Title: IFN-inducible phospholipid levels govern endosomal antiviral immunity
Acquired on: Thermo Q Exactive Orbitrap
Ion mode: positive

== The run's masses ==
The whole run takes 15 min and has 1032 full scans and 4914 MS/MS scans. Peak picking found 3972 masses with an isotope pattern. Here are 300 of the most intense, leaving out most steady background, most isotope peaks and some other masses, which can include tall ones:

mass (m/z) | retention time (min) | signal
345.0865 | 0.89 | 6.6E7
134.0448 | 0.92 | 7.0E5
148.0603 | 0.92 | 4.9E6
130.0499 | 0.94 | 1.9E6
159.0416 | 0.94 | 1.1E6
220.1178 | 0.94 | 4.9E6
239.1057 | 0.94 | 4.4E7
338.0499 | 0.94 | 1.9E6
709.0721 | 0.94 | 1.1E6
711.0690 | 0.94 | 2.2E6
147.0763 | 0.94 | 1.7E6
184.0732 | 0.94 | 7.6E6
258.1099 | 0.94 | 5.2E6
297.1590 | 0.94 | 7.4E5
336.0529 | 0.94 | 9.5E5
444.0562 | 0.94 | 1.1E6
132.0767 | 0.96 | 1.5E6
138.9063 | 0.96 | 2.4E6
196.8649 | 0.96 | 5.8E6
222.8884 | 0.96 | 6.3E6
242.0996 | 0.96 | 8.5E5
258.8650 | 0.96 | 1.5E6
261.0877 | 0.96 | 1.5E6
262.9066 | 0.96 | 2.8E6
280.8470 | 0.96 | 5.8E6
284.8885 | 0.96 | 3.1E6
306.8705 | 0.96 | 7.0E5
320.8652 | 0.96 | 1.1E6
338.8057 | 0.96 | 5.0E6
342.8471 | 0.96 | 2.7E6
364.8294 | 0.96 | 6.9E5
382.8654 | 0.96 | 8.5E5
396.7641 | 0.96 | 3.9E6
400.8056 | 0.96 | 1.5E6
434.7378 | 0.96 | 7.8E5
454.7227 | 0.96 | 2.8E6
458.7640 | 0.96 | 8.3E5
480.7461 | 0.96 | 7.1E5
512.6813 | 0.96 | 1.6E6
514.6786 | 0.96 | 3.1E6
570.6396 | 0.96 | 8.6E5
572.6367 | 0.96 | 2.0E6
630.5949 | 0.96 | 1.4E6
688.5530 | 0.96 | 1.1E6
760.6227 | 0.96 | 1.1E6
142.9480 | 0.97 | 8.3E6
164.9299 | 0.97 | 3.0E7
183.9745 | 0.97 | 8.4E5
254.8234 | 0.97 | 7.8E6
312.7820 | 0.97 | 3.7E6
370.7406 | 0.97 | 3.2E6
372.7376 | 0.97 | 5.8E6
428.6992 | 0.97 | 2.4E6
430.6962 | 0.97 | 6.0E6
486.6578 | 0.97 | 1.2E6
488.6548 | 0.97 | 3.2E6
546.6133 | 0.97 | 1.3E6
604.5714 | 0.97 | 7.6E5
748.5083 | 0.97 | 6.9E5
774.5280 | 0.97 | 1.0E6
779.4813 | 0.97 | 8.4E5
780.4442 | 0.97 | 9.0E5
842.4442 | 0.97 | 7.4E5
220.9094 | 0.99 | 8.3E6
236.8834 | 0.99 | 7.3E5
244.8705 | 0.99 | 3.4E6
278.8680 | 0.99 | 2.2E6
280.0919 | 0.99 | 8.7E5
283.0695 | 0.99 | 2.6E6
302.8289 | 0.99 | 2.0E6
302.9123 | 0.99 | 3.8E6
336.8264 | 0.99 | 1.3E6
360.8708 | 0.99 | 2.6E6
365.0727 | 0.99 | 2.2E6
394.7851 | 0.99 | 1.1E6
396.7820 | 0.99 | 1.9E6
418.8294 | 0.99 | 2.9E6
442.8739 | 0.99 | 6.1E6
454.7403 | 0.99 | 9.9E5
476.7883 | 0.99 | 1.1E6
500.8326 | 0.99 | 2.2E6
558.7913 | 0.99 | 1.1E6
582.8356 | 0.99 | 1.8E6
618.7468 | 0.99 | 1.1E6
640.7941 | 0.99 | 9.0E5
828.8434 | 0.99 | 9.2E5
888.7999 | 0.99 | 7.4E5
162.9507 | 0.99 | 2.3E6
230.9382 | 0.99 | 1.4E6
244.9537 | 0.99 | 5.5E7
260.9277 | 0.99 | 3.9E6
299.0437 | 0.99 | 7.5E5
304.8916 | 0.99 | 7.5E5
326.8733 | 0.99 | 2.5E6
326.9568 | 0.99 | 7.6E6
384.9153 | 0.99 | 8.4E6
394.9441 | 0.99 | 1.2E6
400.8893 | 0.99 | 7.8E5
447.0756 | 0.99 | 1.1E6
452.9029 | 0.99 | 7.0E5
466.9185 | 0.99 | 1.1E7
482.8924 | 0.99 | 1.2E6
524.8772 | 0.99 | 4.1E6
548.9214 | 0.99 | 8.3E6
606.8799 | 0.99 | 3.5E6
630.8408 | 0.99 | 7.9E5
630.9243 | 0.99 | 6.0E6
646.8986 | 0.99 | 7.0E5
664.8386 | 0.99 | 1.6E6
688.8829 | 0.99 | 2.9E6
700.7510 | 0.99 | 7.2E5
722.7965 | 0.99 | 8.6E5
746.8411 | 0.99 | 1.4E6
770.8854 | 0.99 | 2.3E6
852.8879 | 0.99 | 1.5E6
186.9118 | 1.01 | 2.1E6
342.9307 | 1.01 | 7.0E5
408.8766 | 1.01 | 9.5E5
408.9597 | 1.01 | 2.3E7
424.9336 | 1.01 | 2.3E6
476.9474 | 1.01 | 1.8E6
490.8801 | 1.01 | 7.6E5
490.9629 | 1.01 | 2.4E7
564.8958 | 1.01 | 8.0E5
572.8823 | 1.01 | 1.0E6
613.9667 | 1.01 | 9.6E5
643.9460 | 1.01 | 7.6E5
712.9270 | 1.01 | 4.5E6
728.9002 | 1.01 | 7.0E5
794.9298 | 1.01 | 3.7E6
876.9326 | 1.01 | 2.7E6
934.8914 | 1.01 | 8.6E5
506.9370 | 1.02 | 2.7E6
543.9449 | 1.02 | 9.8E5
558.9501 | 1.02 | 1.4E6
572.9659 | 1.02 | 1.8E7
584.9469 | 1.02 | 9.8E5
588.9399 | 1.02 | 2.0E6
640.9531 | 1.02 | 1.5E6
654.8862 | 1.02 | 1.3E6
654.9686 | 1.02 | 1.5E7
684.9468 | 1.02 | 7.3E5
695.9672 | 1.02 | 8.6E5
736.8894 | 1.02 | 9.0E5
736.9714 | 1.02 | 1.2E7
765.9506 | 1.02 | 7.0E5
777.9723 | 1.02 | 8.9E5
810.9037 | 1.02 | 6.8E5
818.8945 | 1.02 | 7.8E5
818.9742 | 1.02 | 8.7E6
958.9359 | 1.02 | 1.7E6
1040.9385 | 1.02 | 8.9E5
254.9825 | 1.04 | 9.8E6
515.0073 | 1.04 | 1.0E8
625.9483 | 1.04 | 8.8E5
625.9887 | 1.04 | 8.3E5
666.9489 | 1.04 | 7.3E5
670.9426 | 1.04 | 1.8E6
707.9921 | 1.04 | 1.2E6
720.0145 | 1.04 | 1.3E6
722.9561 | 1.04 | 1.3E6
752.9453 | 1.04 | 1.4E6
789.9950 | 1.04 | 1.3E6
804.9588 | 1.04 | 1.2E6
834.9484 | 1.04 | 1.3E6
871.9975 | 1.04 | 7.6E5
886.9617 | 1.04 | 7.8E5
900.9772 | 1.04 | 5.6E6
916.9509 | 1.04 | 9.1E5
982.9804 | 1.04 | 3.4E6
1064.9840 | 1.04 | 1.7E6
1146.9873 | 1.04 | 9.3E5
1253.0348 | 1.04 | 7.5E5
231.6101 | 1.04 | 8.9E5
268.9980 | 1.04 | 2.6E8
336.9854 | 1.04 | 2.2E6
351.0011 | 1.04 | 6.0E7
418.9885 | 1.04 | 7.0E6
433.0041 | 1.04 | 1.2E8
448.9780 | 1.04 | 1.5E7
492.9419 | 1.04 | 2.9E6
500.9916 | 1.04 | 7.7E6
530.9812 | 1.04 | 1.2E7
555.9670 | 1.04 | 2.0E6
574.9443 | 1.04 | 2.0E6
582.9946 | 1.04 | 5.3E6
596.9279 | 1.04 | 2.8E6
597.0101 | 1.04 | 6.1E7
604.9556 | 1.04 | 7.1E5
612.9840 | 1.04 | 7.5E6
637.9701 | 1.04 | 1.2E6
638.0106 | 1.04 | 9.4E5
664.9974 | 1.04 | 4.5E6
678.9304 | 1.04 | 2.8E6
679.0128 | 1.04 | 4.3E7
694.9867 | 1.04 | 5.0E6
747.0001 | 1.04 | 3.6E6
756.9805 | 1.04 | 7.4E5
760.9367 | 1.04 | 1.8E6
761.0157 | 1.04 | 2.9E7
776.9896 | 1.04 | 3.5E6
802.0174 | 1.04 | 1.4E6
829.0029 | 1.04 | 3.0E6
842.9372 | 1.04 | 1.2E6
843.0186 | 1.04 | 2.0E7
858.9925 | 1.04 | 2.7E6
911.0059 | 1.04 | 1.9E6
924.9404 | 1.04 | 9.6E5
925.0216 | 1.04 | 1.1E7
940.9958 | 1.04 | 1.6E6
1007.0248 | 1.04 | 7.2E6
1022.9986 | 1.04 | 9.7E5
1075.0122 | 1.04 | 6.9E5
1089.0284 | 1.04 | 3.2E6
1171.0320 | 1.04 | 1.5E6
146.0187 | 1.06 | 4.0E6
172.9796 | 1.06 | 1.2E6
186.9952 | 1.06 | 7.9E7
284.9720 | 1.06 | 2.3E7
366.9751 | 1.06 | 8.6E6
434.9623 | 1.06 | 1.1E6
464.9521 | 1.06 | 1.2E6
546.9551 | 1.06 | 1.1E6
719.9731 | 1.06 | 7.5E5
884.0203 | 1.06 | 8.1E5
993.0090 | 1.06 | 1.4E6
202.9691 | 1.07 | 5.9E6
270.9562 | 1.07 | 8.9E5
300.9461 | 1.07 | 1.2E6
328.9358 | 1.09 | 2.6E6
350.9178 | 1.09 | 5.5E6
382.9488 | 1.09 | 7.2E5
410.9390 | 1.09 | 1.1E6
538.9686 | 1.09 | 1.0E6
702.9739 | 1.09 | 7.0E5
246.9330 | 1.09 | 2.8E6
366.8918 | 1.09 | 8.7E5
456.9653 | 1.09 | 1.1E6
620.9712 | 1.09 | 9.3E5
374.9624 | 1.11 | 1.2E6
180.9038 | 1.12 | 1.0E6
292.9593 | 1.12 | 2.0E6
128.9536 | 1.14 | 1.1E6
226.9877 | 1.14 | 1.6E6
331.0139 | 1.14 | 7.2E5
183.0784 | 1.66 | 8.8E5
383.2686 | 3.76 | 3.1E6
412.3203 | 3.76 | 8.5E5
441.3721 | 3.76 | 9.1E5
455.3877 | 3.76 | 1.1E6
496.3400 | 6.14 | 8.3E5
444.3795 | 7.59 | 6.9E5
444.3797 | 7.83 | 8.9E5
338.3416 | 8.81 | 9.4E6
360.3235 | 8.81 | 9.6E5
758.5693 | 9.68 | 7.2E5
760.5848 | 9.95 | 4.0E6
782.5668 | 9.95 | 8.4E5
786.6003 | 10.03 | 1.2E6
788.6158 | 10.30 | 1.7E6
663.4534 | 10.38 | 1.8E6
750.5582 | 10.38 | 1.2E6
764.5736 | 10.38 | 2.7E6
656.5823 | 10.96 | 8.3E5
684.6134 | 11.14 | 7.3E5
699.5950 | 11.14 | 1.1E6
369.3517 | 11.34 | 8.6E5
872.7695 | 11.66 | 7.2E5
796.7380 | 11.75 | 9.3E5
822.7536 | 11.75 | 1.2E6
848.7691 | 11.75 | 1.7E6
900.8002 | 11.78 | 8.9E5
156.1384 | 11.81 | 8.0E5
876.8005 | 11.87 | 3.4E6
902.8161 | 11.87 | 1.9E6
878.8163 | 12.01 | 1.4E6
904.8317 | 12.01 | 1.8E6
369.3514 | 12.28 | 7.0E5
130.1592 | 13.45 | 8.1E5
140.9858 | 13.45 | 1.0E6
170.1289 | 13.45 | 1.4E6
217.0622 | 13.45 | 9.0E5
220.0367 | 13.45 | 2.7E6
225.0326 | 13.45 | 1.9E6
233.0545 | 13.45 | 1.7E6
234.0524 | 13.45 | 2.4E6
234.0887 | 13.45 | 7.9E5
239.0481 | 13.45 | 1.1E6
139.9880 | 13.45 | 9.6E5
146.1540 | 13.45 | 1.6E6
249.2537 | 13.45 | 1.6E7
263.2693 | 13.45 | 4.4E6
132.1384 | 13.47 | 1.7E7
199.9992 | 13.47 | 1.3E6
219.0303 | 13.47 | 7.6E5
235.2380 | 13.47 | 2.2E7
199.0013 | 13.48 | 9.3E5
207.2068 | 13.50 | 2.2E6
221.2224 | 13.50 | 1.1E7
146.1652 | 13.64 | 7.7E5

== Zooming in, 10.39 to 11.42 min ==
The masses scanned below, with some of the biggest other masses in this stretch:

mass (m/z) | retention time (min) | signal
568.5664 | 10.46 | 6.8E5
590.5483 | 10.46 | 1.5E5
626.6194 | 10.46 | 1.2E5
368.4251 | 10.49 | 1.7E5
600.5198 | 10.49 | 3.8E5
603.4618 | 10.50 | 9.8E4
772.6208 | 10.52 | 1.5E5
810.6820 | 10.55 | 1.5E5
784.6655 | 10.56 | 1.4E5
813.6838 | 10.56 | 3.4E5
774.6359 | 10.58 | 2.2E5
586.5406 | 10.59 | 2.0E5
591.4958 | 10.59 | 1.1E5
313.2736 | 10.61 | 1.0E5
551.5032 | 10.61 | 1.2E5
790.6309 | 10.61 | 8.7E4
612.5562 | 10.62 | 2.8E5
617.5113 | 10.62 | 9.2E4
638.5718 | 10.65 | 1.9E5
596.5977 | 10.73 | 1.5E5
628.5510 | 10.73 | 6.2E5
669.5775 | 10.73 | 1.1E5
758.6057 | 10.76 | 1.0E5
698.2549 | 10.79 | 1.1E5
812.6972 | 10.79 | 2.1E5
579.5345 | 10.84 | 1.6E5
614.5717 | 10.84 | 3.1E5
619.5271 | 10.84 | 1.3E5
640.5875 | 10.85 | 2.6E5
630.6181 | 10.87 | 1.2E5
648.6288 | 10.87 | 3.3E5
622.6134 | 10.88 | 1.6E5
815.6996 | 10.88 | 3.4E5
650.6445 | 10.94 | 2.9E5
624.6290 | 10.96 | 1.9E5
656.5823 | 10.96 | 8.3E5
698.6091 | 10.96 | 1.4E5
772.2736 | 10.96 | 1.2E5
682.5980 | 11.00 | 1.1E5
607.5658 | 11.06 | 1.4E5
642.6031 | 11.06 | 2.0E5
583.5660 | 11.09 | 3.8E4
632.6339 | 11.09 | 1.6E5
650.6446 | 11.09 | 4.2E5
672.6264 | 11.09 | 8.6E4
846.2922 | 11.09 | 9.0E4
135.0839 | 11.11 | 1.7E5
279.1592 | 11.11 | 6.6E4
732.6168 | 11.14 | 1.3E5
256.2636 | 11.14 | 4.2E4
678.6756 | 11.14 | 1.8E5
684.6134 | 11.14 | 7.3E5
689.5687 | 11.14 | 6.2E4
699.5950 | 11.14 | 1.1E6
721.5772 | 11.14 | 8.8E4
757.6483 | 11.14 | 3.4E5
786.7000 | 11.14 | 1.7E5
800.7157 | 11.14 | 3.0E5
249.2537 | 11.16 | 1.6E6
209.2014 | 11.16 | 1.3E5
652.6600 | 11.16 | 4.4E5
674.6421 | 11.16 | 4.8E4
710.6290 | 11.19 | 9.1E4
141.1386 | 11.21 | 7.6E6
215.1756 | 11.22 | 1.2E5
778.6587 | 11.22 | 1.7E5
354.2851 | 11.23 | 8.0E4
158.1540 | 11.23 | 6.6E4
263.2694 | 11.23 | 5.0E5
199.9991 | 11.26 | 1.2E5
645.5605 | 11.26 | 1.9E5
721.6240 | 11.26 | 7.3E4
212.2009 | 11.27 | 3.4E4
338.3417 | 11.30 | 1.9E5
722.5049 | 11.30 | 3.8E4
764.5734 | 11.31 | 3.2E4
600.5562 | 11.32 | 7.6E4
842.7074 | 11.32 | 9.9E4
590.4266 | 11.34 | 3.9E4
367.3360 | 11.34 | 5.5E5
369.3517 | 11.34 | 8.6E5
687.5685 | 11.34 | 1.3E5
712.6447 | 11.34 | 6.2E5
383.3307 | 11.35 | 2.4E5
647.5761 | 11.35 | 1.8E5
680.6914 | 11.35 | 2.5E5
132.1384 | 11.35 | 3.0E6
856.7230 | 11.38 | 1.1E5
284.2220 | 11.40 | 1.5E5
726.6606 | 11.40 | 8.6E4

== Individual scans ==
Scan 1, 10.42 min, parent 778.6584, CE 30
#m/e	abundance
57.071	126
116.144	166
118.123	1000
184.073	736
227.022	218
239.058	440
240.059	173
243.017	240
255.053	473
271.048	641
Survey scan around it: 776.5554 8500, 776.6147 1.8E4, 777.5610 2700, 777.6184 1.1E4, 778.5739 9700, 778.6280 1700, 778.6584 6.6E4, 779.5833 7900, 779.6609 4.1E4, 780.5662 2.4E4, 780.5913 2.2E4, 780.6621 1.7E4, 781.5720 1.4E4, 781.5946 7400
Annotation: Fragments with one fitting formula: 118.123 C6H16NO+, 116.144 C7H18N+.

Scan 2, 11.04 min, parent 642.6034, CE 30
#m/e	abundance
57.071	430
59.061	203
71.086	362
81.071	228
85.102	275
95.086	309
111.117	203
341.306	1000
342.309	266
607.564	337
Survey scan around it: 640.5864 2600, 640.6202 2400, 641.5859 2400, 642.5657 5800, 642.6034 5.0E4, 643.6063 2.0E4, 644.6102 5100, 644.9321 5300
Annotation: Level 3: DG 18:0_18:0 | C39H76O5 | [M+NH4]+. Branching and the place of the chain on the backbone are not determined.
Fragment ions: 57.071 = C4H9+; 71.086 = C5H11+; 81.071 = C6H9+; 85.102 = C6H13+; 95.086 = C7H11+; 111.117 = C8H15+; 341.306 = C21H41O3+

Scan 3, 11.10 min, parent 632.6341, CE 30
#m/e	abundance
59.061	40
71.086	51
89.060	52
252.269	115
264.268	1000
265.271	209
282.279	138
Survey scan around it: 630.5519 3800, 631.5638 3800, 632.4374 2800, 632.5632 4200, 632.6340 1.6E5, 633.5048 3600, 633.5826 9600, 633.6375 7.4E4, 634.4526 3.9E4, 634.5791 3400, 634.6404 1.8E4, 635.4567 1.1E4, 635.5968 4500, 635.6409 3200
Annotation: ceramide; Cer 18:1;O2/24:0; C42H83NO3; [M+H-H2O]+.
Fragment ions: 71.086 = C5H11+; 252.269 = C17H34N+

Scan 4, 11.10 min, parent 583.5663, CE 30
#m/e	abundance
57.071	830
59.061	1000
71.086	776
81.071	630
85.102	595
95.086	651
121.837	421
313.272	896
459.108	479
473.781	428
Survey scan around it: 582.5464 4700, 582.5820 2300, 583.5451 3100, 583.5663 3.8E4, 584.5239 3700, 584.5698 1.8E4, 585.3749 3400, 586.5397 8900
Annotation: Best ion formula, uncertain: C37H75O4+.

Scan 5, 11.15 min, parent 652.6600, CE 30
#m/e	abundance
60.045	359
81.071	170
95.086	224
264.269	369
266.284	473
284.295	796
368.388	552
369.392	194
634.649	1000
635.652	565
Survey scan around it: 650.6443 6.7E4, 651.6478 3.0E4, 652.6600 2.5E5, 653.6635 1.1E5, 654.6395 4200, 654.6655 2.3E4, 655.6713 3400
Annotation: Likely the lipid Cer 42:0;O2 (C42H85NO3, [M+H]+).

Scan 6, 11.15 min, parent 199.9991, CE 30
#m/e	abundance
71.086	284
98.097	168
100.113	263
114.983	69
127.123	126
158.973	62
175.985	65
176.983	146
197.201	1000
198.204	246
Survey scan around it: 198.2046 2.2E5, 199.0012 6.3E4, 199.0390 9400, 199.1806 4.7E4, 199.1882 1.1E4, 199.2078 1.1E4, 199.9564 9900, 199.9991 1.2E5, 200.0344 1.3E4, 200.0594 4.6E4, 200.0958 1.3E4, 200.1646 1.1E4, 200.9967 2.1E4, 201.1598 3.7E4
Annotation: Not annotated. The spectrum may be mixed.

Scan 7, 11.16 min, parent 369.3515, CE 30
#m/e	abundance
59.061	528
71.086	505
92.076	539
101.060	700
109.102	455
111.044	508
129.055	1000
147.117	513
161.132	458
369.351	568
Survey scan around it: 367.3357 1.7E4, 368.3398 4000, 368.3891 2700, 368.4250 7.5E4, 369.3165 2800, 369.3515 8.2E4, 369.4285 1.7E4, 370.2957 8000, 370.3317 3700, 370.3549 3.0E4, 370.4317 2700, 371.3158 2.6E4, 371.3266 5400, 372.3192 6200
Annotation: Composition C27H45+; not identified further. This scan alone may not settle the call.

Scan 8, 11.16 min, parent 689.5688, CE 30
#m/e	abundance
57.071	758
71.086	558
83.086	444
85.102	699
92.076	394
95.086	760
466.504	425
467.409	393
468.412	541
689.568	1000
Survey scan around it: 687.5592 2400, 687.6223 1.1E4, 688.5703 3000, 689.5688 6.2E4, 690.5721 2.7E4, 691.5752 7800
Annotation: Best ion formula, uncertain: C41H78NaO6+.
Fragment ions: 57.071 = C4H9+; 71.086 = C5H11+; 83.086 = C6H11+; 85.102 = C6H13+; 95.086 = C7H11+; 467.409 = C27H56NaO4+; 689.568 = C41H78NaO6+ precursor

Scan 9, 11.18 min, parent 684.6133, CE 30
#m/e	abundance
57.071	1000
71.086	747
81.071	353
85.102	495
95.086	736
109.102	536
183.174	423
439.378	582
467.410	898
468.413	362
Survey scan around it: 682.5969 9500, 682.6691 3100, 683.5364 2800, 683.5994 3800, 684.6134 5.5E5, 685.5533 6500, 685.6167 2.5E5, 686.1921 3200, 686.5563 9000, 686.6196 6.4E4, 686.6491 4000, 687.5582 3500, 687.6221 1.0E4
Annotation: [M+NH4]+ of TG 38:0, C41H78O6 (rule-based lipid annotation).
Fragment ions: 57.071 = C4H9+; 71.086 = C5H11+; 81.071 = C6H9+; 85.102 = C6H13+; 95.086 = C7H11+; 109.102 = C8H13+; 183.174 = C12H23O+; 439.378 = C27H51O4+; 467.410 = C29H55O4+

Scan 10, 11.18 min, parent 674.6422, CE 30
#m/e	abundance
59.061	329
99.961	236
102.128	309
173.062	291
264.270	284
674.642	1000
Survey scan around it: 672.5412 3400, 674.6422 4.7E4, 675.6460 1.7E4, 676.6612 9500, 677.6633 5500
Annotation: Elutes with scan 5, and together they fit one molecule, C42H85NO3, as [M+H]+ there and [M+Na]+ here. So this ion is probably C42H85NNaO3+.

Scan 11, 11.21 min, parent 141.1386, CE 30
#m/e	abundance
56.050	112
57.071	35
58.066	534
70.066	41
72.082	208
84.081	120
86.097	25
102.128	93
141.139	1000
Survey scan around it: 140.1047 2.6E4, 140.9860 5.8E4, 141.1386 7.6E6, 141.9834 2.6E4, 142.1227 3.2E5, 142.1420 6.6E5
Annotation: Ion C8H17N2+, likely [M+H]+ of C8H16N2; structure open. (p = 0.72).
Fragment ions: 56.050 = C3H6N+ (loss of C5H11N); 57.071 = C4H9+ (loss of C4H8N2); 58.066 = C3H8N+ (loss of C5H9N); 70.066 = C4H8N+ (loss of C4H9N); 72.082 = C4H10N+ (loss of C4H7N); 84.081 = C5H10N+ (loss of C3H7N); 86.097 = C5H12N+ (loss of C3H5N); 102.128 = C6H16N+ (loss of C2HN); 141.139 = C8H17N2+ precursor

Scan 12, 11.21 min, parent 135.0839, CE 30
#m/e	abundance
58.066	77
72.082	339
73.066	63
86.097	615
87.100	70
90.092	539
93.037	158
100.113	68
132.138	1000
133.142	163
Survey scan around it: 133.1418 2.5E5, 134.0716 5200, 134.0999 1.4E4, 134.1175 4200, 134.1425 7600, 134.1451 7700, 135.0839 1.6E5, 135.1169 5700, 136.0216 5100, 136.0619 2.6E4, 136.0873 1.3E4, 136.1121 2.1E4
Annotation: Mass differences fit C3H6 to 93.037. Fragments with one fitting formula: 73.066 C4H9O+, 72.082 C4H10N+.

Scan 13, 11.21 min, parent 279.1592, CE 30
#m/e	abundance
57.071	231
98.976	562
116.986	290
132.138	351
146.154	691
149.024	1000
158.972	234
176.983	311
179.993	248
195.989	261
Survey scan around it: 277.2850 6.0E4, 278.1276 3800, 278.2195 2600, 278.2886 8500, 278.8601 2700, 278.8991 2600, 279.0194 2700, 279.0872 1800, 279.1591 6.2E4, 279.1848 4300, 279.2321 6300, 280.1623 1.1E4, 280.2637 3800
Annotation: [M+H]+ of C16H22O4; a weak lead is Dibutyl phthalate, CCCCOC(=O)c1ccccc1C(=O)OCCCC or something close to it. Much of the strong signal is not assigned to this ion.

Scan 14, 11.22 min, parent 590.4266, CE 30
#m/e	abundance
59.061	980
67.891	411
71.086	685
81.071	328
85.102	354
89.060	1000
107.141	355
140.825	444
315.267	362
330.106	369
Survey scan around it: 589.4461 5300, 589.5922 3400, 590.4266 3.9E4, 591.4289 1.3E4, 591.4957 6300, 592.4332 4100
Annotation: Best ion formula, uncertain: C31H60NO9+. This spectrum alone may not be enough to confirm it.

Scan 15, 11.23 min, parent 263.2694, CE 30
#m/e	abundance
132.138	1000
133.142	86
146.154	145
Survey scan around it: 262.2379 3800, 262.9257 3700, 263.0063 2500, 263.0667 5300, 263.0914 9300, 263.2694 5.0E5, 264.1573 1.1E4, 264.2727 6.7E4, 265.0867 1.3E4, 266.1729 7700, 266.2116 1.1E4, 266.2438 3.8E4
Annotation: Composition C14H35N2O2+; not identified further. (p = 0.92). Likely class: Organonitrogen compounds. This ion alone may not settle the call.
Fragment ions: 132.138 = C7H18NO+; 146.154 = C8H20NO+

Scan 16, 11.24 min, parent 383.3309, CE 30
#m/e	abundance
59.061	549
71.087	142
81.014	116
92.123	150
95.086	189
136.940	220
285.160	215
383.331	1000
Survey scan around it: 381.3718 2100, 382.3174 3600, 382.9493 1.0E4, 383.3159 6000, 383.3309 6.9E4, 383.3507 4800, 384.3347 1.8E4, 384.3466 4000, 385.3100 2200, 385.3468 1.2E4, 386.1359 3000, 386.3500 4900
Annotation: Best ion formula, uncertain: C27H43O+. This scan alone may not settle the call.

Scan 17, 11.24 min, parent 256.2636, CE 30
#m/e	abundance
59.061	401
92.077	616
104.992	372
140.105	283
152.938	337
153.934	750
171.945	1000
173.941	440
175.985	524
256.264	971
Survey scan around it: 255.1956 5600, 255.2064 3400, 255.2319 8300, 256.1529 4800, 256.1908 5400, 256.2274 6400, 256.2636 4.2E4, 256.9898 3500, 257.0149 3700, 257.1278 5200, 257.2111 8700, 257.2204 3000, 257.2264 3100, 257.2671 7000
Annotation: Composition C16H34NO+; not identified further. May be an in-source fragment. Much of the strong signal is not assigned to this ion.

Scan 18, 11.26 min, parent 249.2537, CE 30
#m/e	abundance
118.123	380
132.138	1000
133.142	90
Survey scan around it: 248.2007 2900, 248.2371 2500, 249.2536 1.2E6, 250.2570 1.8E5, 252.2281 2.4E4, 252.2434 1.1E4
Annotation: Fragments with one fitting formula: 132.138 C7H18NO+, 118.123 C6H16NO+.

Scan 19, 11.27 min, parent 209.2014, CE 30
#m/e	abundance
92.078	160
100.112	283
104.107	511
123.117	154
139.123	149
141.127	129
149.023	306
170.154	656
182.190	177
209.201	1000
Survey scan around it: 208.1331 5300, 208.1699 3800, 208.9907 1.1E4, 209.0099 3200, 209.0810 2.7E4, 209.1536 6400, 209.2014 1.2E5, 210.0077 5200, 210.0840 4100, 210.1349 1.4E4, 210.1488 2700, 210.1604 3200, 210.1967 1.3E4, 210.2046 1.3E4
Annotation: Best ion formula, uncertain: C13H25N2+. This spectrum alone may not be enough to confirm it.

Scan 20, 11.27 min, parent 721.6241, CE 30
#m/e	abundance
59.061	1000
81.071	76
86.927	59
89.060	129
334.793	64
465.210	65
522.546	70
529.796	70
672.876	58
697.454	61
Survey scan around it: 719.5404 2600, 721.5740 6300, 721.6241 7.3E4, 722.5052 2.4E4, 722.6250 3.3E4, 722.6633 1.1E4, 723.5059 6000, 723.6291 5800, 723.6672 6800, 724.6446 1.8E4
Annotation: Fragments with one fitting formula: 89.060 C4H9O2+, 81.071 C6H9+.

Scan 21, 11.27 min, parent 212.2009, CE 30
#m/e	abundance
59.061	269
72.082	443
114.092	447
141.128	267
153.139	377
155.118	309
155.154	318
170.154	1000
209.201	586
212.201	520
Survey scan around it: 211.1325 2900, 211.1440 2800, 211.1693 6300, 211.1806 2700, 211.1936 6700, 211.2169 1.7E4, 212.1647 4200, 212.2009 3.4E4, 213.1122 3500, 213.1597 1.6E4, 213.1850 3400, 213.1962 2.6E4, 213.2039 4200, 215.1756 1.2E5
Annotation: Ion C13H26NO+, likely [M+H]+ of C13H25NO; structure open.

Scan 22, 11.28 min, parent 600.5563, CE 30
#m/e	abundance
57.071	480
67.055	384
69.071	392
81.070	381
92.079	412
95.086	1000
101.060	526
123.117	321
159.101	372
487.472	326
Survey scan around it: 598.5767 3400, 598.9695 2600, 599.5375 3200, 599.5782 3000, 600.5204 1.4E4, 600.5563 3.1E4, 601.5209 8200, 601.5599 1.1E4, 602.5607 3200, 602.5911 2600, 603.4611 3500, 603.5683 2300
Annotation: Best ion formula, uncertain: C36H74NO5+.
Fragment ions: 57.071 = C4H9+; 67.055 = C5H7+; 69.071 = C5H9+; 81.070 = C6H9+; 95.086 = C7H11+; 101.060 = C5H9O2+; 123.117 = C9H15+; 487.472 = C30H63O4+

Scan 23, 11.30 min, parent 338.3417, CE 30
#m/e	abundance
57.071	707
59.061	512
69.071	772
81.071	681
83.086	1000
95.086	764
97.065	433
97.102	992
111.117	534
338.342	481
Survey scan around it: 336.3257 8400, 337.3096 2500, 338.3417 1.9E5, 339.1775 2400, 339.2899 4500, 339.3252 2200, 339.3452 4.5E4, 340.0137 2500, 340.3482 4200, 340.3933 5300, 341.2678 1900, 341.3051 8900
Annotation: Ion C22H44NO+, likely [M+H]+ of C22H43NO; structure open. (p = 0.76).
Fragment ions: 57.071 = C4H9+; 69.071 = C5H9+; 81.071 = C6H9+; 83.086 = C6H11+; 95.086 = C7H11+; 97.065 = C6H9O+; 97.102 = C7H13+; 111.117 = C8H15+; 338.342 = C22H44NO+ precursor

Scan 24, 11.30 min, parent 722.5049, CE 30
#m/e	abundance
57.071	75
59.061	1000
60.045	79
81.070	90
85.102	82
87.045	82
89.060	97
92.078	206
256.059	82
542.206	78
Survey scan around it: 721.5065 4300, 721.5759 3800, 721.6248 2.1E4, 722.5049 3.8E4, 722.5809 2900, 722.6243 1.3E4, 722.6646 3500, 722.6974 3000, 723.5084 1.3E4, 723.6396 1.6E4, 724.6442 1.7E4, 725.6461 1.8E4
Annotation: Fragments with one fitting formula: 89.060 C4H9O2+, 87.045 C4H7O2+, 85.102 C6H13+, 81.070 C6H9+, 57.071 C4H9+.

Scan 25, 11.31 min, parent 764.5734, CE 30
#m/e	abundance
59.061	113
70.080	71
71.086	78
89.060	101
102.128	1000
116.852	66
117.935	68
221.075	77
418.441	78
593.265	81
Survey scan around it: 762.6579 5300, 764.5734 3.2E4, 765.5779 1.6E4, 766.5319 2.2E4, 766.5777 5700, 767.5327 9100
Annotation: Fragments with one fitting formula: 102.128 C6H16N+, 89.060 C4H9O2+, 71.086 C5H11+.

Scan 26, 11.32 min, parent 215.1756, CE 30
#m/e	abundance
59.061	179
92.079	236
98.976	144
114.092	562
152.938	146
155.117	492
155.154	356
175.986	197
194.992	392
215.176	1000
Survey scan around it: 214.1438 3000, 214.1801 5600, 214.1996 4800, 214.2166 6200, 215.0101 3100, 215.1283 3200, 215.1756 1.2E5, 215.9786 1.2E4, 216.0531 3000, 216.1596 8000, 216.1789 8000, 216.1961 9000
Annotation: Best ion formula, uncertain: C11H23N2O2+. This spectrum alone may not be enough to confirm it. (p = 0.81).
Chance of each structure for C11H22N2O2 [M+H]+: 8% CC(=O)CC(C)NCCCCNC(C)=O; 4% N-(4-acetamidobutyl)pentanamide, CCCCC(=O)NCCCCNC(C)=O (in silico); 88% other
Fragment ions: 59.061 = C2H7N2+; 114.092 = C6H12NO+; 155.117 = C8H15N2O+ (loss of C3H8O); 155.154 = C9H19N2+ (loss of C2H4O2); 215.176 = C11H23N2O2+ precursor

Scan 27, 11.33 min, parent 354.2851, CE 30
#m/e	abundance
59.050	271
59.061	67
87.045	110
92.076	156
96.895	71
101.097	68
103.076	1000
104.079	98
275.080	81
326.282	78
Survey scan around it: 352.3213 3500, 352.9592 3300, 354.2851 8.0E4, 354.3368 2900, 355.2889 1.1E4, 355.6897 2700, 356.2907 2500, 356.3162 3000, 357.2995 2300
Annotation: Composition C17H40NO6+; not identified further. This scan alone may not settle the call. (p = 0.91).
Chance of each structure for C17H36O6 [M+NH4]+: 8% COCCOCCOCCOCCOCCOCCCC(C)C; 4% CCCCCCOCCOCCOCCOCCOCCOC; 88% other
Fragment ions: 59.050 = C3H7O+; 87.045 = C4H7O2+; 101.097 = C6H13O+; 103.076 = C5H11O2+

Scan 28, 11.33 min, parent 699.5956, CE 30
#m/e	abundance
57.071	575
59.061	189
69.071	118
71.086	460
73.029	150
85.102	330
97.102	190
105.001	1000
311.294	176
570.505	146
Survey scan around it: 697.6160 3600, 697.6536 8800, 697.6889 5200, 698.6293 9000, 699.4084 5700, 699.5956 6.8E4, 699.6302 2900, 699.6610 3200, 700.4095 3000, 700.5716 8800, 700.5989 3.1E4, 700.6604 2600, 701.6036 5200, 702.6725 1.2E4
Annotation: Fragments with one fitting formula: 97.102 C7H13+, 85.102 C6H13+, 73.029 C3H5O2+, 71.086 C5H11+, 69.071 C5H9+.

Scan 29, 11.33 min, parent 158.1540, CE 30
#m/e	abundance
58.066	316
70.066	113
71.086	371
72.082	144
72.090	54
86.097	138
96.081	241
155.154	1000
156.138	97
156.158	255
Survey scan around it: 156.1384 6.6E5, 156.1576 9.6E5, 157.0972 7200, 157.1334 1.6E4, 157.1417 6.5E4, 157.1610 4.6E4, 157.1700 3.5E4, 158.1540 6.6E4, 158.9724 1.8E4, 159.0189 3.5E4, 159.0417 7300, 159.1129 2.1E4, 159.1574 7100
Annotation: Ion C9H20NO+, likely [M+H]+ of C9H19NO; structure open. (p = 0.76).
Fragment ions: 58.066 = C3H8N+; 70.066 = C4H8N+ (loss of C5H12O); 71.086 = C5H11+ (loss of C4H9NO); 72.082 = C4H10N+ (loss of C5H10O); 86.097 = C5H12N+ (loss of C4H8O); 96.081 = C6H10N+

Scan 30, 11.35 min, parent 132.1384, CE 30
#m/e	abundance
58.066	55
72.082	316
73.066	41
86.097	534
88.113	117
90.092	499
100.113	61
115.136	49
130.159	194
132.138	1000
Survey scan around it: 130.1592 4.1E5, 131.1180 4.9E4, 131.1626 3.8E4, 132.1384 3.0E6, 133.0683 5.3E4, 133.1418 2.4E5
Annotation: Ion C7H18NO+, likely [M+H]+ of C7H17NO; structure open. (p = 0.77). Likely class: Organonitrogen compounds.
Chance of each structure for C7H17NO [M+H]+: 13% N-methyl-N-propylpropan-1-amine oxide, CCC[N+](C)([O-])CCC (in silico); 87% other
Fragment ions: 58.066 = C3H8N+ (loss of C4H10O); 72.082 = C4H10N+ (loss of C3H8O); 73.066 = C4H9O+ (loss of C3H9N); 86.097 = C5H12N+ (loss of C2H6O); 88.113 = C5H14N+ (loss of C2H4O); 90.092 = C4H12NO+ (loss of C3H6); 100.113 = C6H14N+ (loss of CH4O); 132.138 = C7H18NO+ precursor

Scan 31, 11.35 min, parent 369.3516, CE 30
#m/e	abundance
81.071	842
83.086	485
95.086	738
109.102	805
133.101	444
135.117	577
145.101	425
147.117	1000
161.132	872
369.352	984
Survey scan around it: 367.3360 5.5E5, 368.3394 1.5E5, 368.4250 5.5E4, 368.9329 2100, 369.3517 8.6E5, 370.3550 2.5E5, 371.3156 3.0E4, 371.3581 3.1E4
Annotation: Composition C27H45+; not identified further. (p = 1.00). Likely class: Steroids and steroid derivatives. May be an in-source fragment.
Fragment ions: 81.071 = C6H9+; 83.086 = C6H11+; 95.086 = C7H11+; 109.102 = C8H13+; 133.101 = C10H13+; 135.117 = C10H15+; 145.101 = C11H13+; 147.117 = C11H15+; 161.132 = C12H17+; 369.352 = C27H45+ precursor

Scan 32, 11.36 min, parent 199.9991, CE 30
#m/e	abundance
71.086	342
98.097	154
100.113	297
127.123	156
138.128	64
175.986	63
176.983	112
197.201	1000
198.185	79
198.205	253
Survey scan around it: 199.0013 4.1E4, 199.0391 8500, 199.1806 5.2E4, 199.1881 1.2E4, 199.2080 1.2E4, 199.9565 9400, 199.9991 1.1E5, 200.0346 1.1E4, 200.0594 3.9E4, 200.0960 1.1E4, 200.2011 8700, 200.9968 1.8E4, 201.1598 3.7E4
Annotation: Not annotated. The spectrum may be mixed.

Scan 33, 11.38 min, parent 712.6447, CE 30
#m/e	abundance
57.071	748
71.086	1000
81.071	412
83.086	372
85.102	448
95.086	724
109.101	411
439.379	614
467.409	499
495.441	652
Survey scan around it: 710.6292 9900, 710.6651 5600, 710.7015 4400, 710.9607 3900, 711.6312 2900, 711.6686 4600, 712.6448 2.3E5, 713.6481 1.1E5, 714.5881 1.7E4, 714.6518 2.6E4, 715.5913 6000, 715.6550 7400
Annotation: triacylglycerol; TG 40:0; C43H82O6; [M+NH4]+.
Fragment ions: 57.071 = C4H9+; 71.086 = C5H11+; 81.071 = C6H9+; 83.086 = C6H11+; 85.102 = C6H13+; 95.086 = C7H11+; 109.101 = C8H13+; 439.379 = C27H51O4+; 495.441 = C31H59O4+

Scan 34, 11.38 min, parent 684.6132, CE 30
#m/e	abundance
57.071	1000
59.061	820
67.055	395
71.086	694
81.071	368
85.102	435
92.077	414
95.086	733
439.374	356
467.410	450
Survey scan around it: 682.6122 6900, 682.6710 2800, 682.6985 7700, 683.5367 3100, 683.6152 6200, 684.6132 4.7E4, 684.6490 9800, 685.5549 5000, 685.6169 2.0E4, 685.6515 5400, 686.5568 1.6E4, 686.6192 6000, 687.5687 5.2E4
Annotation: Ion C41H82NO6+, likely [M+NH4]+ of C41H78O6; structure open. (p = 0.82). Likely class: Glycerolipids.
Fragment ions: 57.071 = C4H9+; 67.055 = C5H7+; 71.086 = C5H11+; 81.071 = C6H9+; 85.102 = C6H13+; 95.086 = C7H11+; 467.410 = C29H55O4+

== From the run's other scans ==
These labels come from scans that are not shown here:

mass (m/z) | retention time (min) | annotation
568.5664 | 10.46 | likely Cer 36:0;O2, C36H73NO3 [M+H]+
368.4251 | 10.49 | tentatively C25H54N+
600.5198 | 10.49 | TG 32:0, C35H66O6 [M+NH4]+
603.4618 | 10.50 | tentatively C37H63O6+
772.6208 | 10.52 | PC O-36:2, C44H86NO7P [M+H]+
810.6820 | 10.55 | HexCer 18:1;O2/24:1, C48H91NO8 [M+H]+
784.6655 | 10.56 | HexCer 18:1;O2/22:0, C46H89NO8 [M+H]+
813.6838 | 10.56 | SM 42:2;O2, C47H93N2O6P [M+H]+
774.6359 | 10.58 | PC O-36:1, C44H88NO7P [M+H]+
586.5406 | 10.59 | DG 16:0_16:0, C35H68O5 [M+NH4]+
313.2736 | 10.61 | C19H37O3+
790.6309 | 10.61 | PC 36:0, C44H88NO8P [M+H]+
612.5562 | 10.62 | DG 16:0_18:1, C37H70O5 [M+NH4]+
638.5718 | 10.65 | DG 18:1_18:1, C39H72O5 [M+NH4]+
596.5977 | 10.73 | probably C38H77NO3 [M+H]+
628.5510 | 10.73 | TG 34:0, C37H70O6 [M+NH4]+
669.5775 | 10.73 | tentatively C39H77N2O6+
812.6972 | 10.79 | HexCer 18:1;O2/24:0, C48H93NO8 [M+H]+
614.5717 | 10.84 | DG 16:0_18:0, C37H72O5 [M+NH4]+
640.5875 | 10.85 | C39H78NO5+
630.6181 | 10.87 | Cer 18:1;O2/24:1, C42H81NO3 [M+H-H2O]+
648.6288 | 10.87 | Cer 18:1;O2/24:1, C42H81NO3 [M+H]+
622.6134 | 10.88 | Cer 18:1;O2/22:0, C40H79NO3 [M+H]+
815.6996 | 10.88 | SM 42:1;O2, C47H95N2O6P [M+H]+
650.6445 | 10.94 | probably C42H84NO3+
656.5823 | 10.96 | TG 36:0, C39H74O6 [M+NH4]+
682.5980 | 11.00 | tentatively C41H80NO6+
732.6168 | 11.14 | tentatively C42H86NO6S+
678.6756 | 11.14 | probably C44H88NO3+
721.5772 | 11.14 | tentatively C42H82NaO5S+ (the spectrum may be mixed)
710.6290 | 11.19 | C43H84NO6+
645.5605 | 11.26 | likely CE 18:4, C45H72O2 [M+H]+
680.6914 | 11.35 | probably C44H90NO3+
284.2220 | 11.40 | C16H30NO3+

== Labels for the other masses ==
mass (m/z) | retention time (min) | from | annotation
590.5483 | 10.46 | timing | probably [M+Na]+ of the molecule that gives 568.5664 (likely Cer 36:0;O2)
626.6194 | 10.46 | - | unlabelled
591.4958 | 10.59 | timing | probably [M+Na]+ of the molecule that gives 586.5406 (DG 16:0_16:0)
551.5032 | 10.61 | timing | probably [M+H-H2O]+ of the molecule that gives 586.5406 (DG 16:0_16:0)
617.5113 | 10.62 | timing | probably [M+Na]+ of the molecule that gives 612.5562 (DG 16:0_18:1)
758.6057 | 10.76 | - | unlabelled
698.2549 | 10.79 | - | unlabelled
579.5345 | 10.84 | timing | probably [M+H-H2O]+ of the molecule that gives 614.5717 (DG 16:0_18:0)
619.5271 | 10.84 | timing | probably [M+Na]+ of the molecule that gives 614.5717 (DG 16:0_18:0)
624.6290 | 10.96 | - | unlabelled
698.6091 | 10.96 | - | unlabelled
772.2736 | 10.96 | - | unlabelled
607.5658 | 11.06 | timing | probably [M+H-H2O]+ of the molecule that gives 642.6031 (DG 18:0_18:0)
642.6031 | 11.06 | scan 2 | DG 18:0_18:0, C39H76O5 [M+NH4]+
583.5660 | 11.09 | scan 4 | tentatively C37H75O4+
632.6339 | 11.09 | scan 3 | Cer 18:1;O2/24:0, C42H83NO3 [M+H-H2O]+
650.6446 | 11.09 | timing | probably [M+H]+ of the molecule that gives 632.6339 (Cer 18:1;O2/24:0)
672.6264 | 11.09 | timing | probably [M+Na]+ of the molecule that gives 632.6339 (Cer 18:1;O2/24:0)
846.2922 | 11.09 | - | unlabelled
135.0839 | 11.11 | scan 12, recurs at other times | unlabelled (perhaps background, or a peak's tail)
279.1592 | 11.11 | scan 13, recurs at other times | tentatively Dibutyl phthalate or an isomer, C16H22O4 [M+H]+ (the spectrum may be mixed), usually a lab contaminant (perhaps background, or a peak's tail)
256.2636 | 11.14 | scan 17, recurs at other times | probably C16H34NO+ (the spectrum may be mixed) (perhaps background, or a peak's tail)
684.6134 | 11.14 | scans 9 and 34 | TG 38:0, C41H78O6 [M+NH4]+
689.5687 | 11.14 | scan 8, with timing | probably [M+Na]+ of the molecule that gives 684.6134 (TG 38:0)
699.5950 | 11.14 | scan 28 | unlabelled
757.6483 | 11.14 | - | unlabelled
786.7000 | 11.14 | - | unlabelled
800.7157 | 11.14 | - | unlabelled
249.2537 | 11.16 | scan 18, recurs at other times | unlabelled (perhaps background, or a peak's tail)
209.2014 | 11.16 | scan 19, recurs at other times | tentatively C13H25N2+ (perhaps background, or a peak's tail)
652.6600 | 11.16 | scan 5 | likely Cer 42:0;O2, C42H85NO3 [M+H]+
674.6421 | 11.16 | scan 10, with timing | probably [M+Na]+ of the molecule that gives 652.6600 (likely Cer 42:0;O2)
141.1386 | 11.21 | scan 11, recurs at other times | probably C8H16N2 [M+H]+ (perhaps background, or a peak's tail)
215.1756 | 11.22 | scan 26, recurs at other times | tentatively C11H23N2O2+ (perhaps background, or a peak's tail)
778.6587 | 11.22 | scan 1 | unlabelled
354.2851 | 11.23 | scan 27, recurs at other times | probably C17H40NO6+ (perhaps background, or a peak's tail)
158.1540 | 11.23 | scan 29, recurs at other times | probably C9H19NO [M+H]+ (perhaps background, or a peak's tail)
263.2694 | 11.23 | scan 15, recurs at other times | probably C14H35N2O2+ (perhaps background, or a peak's tail)
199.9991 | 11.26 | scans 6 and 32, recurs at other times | unlabelled (perhaps background, or a peak's tail)
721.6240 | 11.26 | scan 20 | unlabelled
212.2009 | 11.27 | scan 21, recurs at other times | probably C13H25NO [M+H]+ (perhaps background, or a peak's tail)
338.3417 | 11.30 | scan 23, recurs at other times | probably C22H43NO [M+H]+ (perhaps background, or a peak's tail)
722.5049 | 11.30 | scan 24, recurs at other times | unlabelled (perhaps background, or a peak's tail)
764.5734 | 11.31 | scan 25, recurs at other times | unlabelled (perhaps background, or a peak's tail)
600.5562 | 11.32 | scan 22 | tentatively C36H74NO5+
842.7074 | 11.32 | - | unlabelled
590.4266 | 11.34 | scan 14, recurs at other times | tentatively C31H60NO9+ (perhaps background, or a peak's tail)
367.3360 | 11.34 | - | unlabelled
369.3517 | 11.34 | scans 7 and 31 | probably C27H45+
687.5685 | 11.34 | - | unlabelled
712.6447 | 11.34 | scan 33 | TG 40:0, C43H82O6 [M+NH4]+
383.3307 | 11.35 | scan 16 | tentatively C27H43O+
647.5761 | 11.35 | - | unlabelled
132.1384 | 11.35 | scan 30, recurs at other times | probably C7H17NO [M+H]+ (perhaps background, or a peak's tail)
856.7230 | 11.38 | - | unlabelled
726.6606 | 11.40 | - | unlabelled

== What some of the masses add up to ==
- At 10.46 min, 2 masses probably come from one molecule, likely Cer 36:0;O2 (C36H73NO3): 568.5664 [M+H]+ and 590.5483 [M+Na]+.
- At 10.59 min, 3 masses probably come from one molecule, DG 16:0_16:0 (C35H68O5): 586.5406 [M+NH4]+, 591.4958 [M+Na]+ and 551.5032 [M+H-H2O]+.
- At 10.62 min, 2 masses probably come from one molecule, DG 16:0_18:1 (C37H70O5): 612.5562 [M+NH4]+ and 617.5113 [M+Na]+.
- At 10.84 min, 3 masses probably come from one molecule, DG 16:0_18:0 (C37H72O5): 614.5717 [M+NH4]+, 619.5271 [M+Na]+ and 579.5345 [M+H-H2O]+.
- At 11.06 min, 2 masses probably come from one molecule, DG 18:0_18:0 (C39H76O5): 642.6031 [M+NH4]+ and 607.5658 [M+H-H2O]+.
- At 11.09 min, 3 masses probably come from one molecule, Cer 18:1;O2/24:0 (C42H83NO3): 632.6339 [M+H-H2O]+, 650.6446 [M+H]+ and 672.6264 [M+Na]+.
- At 11.14 min, 2 masses probably come from one molecule, TG 38:0 (C41H78O6): 684.6134 [M+NH4]+ and 689.5687 [M+Na]+.
- At 11.16 min, 2 masses probably come from one molecule, likely Cer 42:0;O2 (C42H85NO3): 652.6600 [M+H]+ and 674.6421 [M+Na]+.